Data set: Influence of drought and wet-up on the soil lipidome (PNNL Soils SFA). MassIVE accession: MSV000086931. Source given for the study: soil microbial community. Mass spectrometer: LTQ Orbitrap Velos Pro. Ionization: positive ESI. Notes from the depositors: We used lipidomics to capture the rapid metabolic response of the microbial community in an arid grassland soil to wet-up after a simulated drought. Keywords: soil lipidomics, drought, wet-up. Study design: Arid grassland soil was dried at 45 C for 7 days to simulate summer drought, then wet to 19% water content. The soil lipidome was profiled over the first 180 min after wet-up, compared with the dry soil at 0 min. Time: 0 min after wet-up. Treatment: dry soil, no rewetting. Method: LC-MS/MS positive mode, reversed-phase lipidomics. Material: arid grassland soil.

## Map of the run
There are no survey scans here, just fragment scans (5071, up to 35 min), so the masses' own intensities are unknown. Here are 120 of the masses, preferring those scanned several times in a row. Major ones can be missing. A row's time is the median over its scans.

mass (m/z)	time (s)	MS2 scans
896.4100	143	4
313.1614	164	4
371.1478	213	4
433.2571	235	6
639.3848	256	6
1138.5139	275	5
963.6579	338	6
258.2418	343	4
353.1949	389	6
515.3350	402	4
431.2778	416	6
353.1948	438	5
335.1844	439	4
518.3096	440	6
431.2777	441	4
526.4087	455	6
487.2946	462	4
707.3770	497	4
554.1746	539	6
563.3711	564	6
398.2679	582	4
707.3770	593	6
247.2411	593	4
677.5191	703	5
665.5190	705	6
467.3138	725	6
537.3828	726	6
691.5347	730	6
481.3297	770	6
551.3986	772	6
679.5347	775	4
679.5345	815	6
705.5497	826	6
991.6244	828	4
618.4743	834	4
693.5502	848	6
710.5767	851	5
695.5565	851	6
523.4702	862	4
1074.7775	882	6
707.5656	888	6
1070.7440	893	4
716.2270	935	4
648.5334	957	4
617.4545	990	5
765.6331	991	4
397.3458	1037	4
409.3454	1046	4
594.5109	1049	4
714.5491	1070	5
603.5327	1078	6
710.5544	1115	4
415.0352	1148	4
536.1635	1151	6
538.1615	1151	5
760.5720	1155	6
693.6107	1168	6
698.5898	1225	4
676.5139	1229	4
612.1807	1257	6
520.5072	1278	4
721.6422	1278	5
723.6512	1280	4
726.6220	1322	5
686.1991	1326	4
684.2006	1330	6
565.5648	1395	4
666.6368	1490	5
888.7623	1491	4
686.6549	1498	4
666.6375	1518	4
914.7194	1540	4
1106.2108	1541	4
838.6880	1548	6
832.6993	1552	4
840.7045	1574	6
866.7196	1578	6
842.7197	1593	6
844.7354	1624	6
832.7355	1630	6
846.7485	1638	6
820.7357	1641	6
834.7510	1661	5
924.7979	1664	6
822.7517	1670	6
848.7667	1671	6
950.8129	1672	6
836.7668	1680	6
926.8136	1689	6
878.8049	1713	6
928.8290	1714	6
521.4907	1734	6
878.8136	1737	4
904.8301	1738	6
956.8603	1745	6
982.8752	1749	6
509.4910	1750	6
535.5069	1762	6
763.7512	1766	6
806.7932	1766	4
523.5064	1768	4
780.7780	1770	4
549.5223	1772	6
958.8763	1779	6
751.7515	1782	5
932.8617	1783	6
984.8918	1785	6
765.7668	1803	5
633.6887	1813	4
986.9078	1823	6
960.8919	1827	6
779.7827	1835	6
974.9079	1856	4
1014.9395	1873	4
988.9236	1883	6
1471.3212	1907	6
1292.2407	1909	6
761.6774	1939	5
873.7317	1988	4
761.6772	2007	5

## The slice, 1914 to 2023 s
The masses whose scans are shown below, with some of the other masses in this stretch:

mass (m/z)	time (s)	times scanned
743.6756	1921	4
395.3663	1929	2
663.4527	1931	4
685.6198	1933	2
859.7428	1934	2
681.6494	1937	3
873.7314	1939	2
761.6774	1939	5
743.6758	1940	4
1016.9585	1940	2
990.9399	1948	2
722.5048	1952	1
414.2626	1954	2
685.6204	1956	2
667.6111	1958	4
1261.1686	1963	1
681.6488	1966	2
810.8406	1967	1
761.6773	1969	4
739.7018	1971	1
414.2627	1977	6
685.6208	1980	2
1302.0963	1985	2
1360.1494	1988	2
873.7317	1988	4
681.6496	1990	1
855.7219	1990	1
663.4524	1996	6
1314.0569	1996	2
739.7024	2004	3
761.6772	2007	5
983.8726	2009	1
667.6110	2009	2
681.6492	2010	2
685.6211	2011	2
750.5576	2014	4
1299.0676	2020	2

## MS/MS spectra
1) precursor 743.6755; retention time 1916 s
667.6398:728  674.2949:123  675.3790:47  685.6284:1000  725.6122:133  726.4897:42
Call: Tentative composition C49H88N2NaO+. This scan alone may not settle the call.

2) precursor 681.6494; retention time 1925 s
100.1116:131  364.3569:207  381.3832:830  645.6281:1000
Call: Tentatively CCCCCCC(O)CCCCCCCCCCC(=O)NCCCCCCNC(=O)CCCCCCCCCCC(O)CCCCCC or a related isomer (C42H84N2O4, [M+H]+). Estimated probability 0.58. Class: Fatty Acyls.
Peak assignments: 100.1116 C6H14N+; 364.3569 C24H46NO+; 381.3832 C24H49N2O+; 645.6281 C42H81N2O2+

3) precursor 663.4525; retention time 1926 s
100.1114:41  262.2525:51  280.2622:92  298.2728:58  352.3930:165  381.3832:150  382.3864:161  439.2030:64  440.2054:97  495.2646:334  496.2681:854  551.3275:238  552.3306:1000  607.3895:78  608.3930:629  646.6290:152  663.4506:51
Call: The ion is C42H64O4P+. Much of the strong signal is not assigned to this ion.

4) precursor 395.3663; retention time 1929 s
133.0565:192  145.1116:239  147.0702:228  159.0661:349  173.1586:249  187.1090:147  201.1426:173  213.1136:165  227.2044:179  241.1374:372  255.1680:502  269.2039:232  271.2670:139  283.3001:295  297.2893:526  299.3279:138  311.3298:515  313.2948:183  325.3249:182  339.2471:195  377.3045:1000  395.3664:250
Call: Tentative composition C29H47+. This scan alone may not settle the call. Much of the strong signal is not assigned to this ion.

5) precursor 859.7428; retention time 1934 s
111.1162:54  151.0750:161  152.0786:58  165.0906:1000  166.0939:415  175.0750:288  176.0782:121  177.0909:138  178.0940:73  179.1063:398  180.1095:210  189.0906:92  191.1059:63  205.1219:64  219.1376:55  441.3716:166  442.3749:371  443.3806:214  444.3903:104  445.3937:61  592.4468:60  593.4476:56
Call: Fragments with one fitting formula: 111.1162 C8H15+.

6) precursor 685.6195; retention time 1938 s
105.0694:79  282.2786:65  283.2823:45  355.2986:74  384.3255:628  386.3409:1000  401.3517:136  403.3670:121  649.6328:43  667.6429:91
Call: Tentative composition C44H81N2O3+. Estimated probability 0.67.
Candidates for C44H80N2O3 [M+H]+, with the chance of each: CCCCCCCCCCCCCCCCCC(=O)NCc1cccc(CNC(=O)CCCCCCCCCCC(O)CCCCCC)c1 15%; CCCCCCCCCCCCCCCCCC(=O)NCc1ccc(CNC(=O)CCCCCCCCCCC(O)CCCCCC)cc1 (in silico) 4%; none of these 81%
Peak assignments: 105.0694 C8H9+; 282.2786 C18H36NO+; 355.2986 C25H39O+; 384.3255 C26H42NO+; 386.3409 C26H44NO+; 401.3517 C26H45N2O+; 403.3670 C26H47N2O+

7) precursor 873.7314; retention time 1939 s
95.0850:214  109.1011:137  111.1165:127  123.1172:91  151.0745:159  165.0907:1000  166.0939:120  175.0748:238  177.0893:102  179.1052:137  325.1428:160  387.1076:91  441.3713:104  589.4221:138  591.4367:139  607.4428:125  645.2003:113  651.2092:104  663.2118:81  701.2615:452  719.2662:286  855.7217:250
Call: Neutral losses: H2O to 855.7217. Fragments with one fitting formula: 123.1172 C9H15+, 111.1165 C8H15+, 109.1011 C8H13+, 95.0850 C7H11+.

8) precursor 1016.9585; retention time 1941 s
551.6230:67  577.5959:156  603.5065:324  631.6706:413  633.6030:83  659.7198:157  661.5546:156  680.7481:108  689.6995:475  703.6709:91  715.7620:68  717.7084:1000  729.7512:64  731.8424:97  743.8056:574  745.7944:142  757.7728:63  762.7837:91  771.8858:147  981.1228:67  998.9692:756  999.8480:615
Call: Tentative composition C65H126NO6+. This scan alone may not settle the call.

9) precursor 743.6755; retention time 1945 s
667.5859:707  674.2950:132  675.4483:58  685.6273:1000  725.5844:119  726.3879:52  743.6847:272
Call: Tentative composition C49H88N2NaO+. This scan alone may not settle the call.

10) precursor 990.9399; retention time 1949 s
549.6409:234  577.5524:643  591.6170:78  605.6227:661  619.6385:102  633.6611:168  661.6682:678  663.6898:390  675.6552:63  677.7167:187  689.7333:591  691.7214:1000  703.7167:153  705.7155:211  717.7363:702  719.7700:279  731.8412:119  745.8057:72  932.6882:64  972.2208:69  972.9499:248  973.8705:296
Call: Tentative composition C63H124NO6+. Estimated probability 0.78.
Peak assignments: 577.5524 C38H73O3+; 605.6227 C41H81O2+; 619.6385 C42H83O2+; 677.7167 C46H93O2+

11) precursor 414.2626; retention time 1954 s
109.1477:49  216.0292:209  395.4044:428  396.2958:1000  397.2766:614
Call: The ion is C25H36NO4+. This scan alone may not settle the call. Much of the strong signal is not assigned to this ion.

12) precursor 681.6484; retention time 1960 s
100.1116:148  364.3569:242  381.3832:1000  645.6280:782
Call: Tentatively CCCCCCC(O)CCCCCCCCCCC(=O)NCCCCCCNC(=O)CCCCCCCCCCC(O)CCCCCC or a related isomer (C42H84N2O4, [M+H]+). Estimated probability 0.59. Class: Fatty Acyls.
Peak assignments: 100.1116 C6H14N+; 364.3569 C24H46NO+; 381.3832 C24H49N2O+; 645.6280 C42H81N2O2+

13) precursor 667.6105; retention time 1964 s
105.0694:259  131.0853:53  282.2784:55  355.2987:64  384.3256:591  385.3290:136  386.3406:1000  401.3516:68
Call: Likely formula C44H78N2O2 ([M+H]+, ion C44H79N2O2+). Estimated probability 0.74.
Candidates for C44H78N2O2 [M+H]+, with the chance of each: CCCCCCCCC=CCCCCCCCC(=O)NCc1cccc(CNC(=O)CCCCCCCCCCCCCCCCC)c1 (in silico) 11%; CCCCCCCCC=CCCCCCCCC(=O)NCc1ccc(CNC(=O)CCCCCCCCCCCCCCCCC)cc1 (in silico) 6%; none of these 83%
Peak assignments: 105.0694 C8H9+; 131.0853 C10H11+; 282.2784 C18H36NO+; 355.2987 C25H39O+; 384.3256 C26H42NO+; 386.3406 C26H44NO+; 401.3516 C26H45N2O+

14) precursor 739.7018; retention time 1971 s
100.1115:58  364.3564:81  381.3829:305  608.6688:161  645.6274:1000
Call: Fragments with one fitting formula: 100.1115 C6H14N+. Formula candidates: C49H91N2O2+ 0.43.

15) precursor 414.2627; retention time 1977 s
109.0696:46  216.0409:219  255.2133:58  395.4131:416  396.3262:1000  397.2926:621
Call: The ion is C25H36NO4+. This scan alone may not settle the call. Much of the strong signal is not assigned to this ion.

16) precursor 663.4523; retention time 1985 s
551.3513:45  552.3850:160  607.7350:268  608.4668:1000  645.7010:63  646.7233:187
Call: The ion is C42H64O4P+. This scan alone may not settle the call. Much of the strong signal is not assigned to this ion.

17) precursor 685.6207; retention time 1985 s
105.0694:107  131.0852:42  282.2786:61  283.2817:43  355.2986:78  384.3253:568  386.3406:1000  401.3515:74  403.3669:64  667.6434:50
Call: Tentative composition C44H81N2O3+. Estimated probability 0.67.
Candidates for C44H80N2O3 [M+H]+, with the chance of each: CCCCCCCCCCCCCCCCCC(=O)NCc1cccc(CNC(=O)CCCCCCCCCCC(O)CCCCCC)c1 15%; CCCCCCCCCCCCCCCCCC(=O)NCc1ccc(CNC(=O)CCCCCCCCCCC(O)CCCCCC)cc1 (in silico) 4%; none of these 81%
Peak assignments: 105.0694 C8H9+; 131.0852 C10H11+; 282.2786 C18H36NO+; 355.2986 C25H39O+; 384.3253 C26H42NO+; 386.3406 C26H44NO+; 401.3515 C26H45N2O+; 403.3669 C26H47N2O+

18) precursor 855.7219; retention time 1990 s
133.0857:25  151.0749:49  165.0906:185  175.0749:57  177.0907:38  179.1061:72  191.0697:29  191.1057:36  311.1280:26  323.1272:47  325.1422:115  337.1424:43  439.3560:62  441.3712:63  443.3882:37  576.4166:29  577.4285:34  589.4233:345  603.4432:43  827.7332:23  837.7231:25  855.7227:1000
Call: Fragments with one fitting formula: 133.0857 C6H13O3+.

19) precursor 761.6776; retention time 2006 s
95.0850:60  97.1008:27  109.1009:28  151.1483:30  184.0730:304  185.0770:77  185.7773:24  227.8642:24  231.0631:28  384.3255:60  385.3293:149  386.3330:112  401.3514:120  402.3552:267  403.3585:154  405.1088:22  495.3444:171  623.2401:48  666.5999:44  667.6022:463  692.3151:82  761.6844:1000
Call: Fragments with one fitting formula: 151.1483 C11H19+, 109.1009 C8H13+, 97.1008 C7H13+, 95.0850 C7H11+.

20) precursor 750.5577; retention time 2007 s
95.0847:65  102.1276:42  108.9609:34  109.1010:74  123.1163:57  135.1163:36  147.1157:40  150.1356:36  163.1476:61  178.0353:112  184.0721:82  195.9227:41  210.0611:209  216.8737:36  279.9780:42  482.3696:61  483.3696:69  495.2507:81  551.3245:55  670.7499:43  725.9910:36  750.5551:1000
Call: Fragments with one fitting formula: 163.1476 C12H19+, 147.1157 C11H15+, 135.1163 C10H15+, 123.1163 C9H15+, 109.1010 C8H13+, 102.1276 C6H16N+, 95.0847 C7H11+.

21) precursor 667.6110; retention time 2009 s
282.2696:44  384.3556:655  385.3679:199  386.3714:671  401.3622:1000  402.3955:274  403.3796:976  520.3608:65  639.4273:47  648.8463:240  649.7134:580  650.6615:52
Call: Tentative composition C44H79N2O2+. This scan alone may not settle the call. Estimated probability 0.73.
Candidates for C44H78N2O2 [M+H]+, with the chance of each: CCCCCCCCC=CCCCCCCCC(=O)NCc1cccc(CNC(=O)CCCCCCCCCCCCCCCCC)c1 (in silico) 7%; CCCCCCCCC=CCCCCCCCC(=O)NCc1ccc(CNC(=O)CCCCCCCCCCCCCCCCC)cc1 (in silico) 4%; none of these 89%
Peak assignments: 385.3679 C27H47N+•; 401.3622 C27H47NO+•; 402.3955 C27H50N2+•; 403.3796 C27H49NO+•

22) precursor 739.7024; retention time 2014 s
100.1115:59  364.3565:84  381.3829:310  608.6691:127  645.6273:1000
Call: Formula candidates: C49H91N2O2+ 0.69. If C49H91N2O2+: assigned product ions: 645.6273 C42H81N2O2+, 608.6691 C41H86NO+, 381.3829 C24H49N2O+, 364.3565 C24H46NO+, 100.1115 C6H14N+.

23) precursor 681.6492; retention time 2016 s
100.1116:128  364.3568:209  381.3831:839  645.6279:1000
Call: Tentatively CCCCCCC(O)CCCCCCCCCCC(=O)NCCCCCCNC(=O)CCCCCCCCCCC(O)CCCCCC or a related isomer (C42H84N2O4, [M+H]+). Estimated probability 0.58. Class: Fatty Acyls.
Peak assignments: 100.1116 C6H14N+; 364.3568 C24H46NO+; 381.3831 C24H49N2O+; 645.6279 C42H81N2O2+

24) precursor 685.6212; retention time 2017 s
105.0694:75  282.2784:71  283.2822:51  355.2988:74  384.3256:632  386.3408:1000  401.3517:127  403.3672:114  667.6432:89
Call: Tentative composition C44H81N2O3+. Estimated probability 0.67.
Candidates for C44H80N2O3 [M+H]+, with the chance of each: CCCCCCCCCCCCCCCCCC(=O)NCc1cccc(CNC(=O)CCCCCCCCCCC(O)CCCCCC)c1 15%; CCCCCCCCCCCCCCCCCC(=O)NCc1ccc(CNC(=O)CCCCCCCCCCC(O)CCCCCC)cc1 (in silico) 4%; none of these 81%
Peak assignments: 105.0694 C8H9+; 282.2784 C18H36NO+; 355.2988 C25H39O+; 384.3256 C26H42NO+; 386.3408 C26H44NO+; 401.3517 C26H45N2O+; 403.3672 C26H47N2O+

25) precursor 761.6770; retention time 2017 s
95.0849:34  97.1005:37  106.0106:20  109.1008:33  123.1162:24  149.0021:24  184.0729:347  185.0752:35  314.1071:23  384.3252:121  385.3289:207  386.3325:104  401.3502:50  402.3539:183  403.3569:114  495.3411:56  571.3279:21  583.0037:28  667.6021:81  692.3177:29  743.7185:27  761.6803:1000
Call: Fragments with one fitting formula: 123.1162 C9H15+, 109.1008 C8H13+, 97.1005 C7H13+, 95.0849 C7H11+.

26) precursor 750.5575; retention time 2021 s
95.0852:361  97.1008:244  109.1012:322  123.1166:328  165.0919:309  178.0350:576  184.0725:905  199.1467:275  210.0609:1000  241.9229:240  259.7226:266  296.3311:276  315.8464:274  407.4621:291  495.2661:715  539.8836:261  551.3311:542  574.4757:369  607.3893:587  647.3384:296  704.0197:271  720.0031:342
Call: Fragments with one fitting formula: 123.1166 C9H15+, 109.1012 C8H13+, 97.1008 C7H13+, 95.0852 C7H11+.

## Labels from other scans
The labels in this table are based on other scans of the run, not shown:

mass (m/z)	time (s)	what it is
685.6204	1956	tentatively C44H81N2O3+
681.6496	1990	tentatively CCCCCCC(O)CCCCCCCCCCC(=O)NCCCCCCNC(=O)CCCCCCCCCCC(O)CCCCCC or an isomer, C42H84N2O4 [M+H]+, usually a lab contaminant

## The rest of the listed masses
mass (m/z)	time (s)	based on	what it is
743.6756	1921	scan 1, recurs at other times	tentatively C49H88N2NaO+ (perhaps background, or a peak's tail)
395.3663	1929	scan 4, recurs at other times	tentatively C29H47+ (the spectrum may be mixed) (perhaps background, or a peak's tail)
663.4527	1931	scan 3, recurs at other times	probably C42H64O4P+ (the spectrum may be mixed) (perhaps background, or a peak's tail)
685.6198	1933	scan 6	tentatively C44H81N2O3+
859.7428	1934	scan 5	not assigned
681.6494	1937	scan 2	tentatively CCCCCCC(O)CCCCCCCCCCC(=O)NCCCCCCNC(=O)CCCCCCCCCCC(O)CCCCCC or an isomer, C42H84N2O4 [M+H]+, usually a lab contaminant
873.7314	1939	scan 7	not assigned
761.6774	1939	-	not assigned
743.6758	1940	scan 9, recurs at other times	tentatively C49H88N2NaO+ (perhaps background, or a peak's tail)
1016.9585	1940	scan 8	tentatively C65H126NO6+
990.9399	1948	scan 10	tentatively C63H124NO6+
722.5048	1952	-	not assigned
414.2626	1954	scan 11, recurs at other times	probably C25H36NO4+ (the spectrum may be mixed) (perhaps background, or a peak's tail)
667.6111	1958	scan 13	probably C44H78N2O2 [M+H]+
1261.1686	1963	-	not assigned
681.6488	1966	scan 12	tentatively CCCCCCC(O)CCCCCCCCCCC(=O)NCCCCCCNC(=O)CCCCCCCCCCC(O)CCCCCC or an isomer, C42H84N2O4 [M+H]+, usually a lab contaminant
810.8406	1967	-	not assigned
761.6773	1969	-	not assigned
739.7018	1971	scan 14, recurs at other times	not assigned (perhaps background, or a peak's tail)
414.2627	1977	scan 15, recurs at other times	probably C25H36NO4+ (the spectrum may be mixed) (perhaps background, or a peak's tail)
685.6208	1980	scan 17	tentatively C44H81N2O3+
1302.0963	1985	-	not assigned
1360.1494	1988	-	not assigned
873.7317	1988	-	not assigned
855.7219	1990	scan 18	not assigned
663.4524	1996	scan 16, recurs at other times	probably C42H64O4P+ (the spectrum may be mixed) (perhaps background, or a peak's tail)
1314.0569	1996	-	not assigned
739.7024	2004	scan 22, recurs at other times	not assigned (perhaps background, or a peak's tail)
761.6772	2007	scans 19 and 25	not assigned
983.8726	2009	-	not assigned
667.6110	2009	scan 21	tentatively C44H79N2O2+
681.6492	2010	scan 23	tentatively CCCCCCC(O)CCCCCCCCCCC(=O)NCCCCCCNC(=O)CCCCCCCCCCC(O)CCCCCC or an isomer, C42H84N2O4 [M+H]+, usually a lab contaminant
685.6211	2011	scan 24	tentatively C44H81N2O3+
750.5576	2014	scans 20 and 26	not assigned
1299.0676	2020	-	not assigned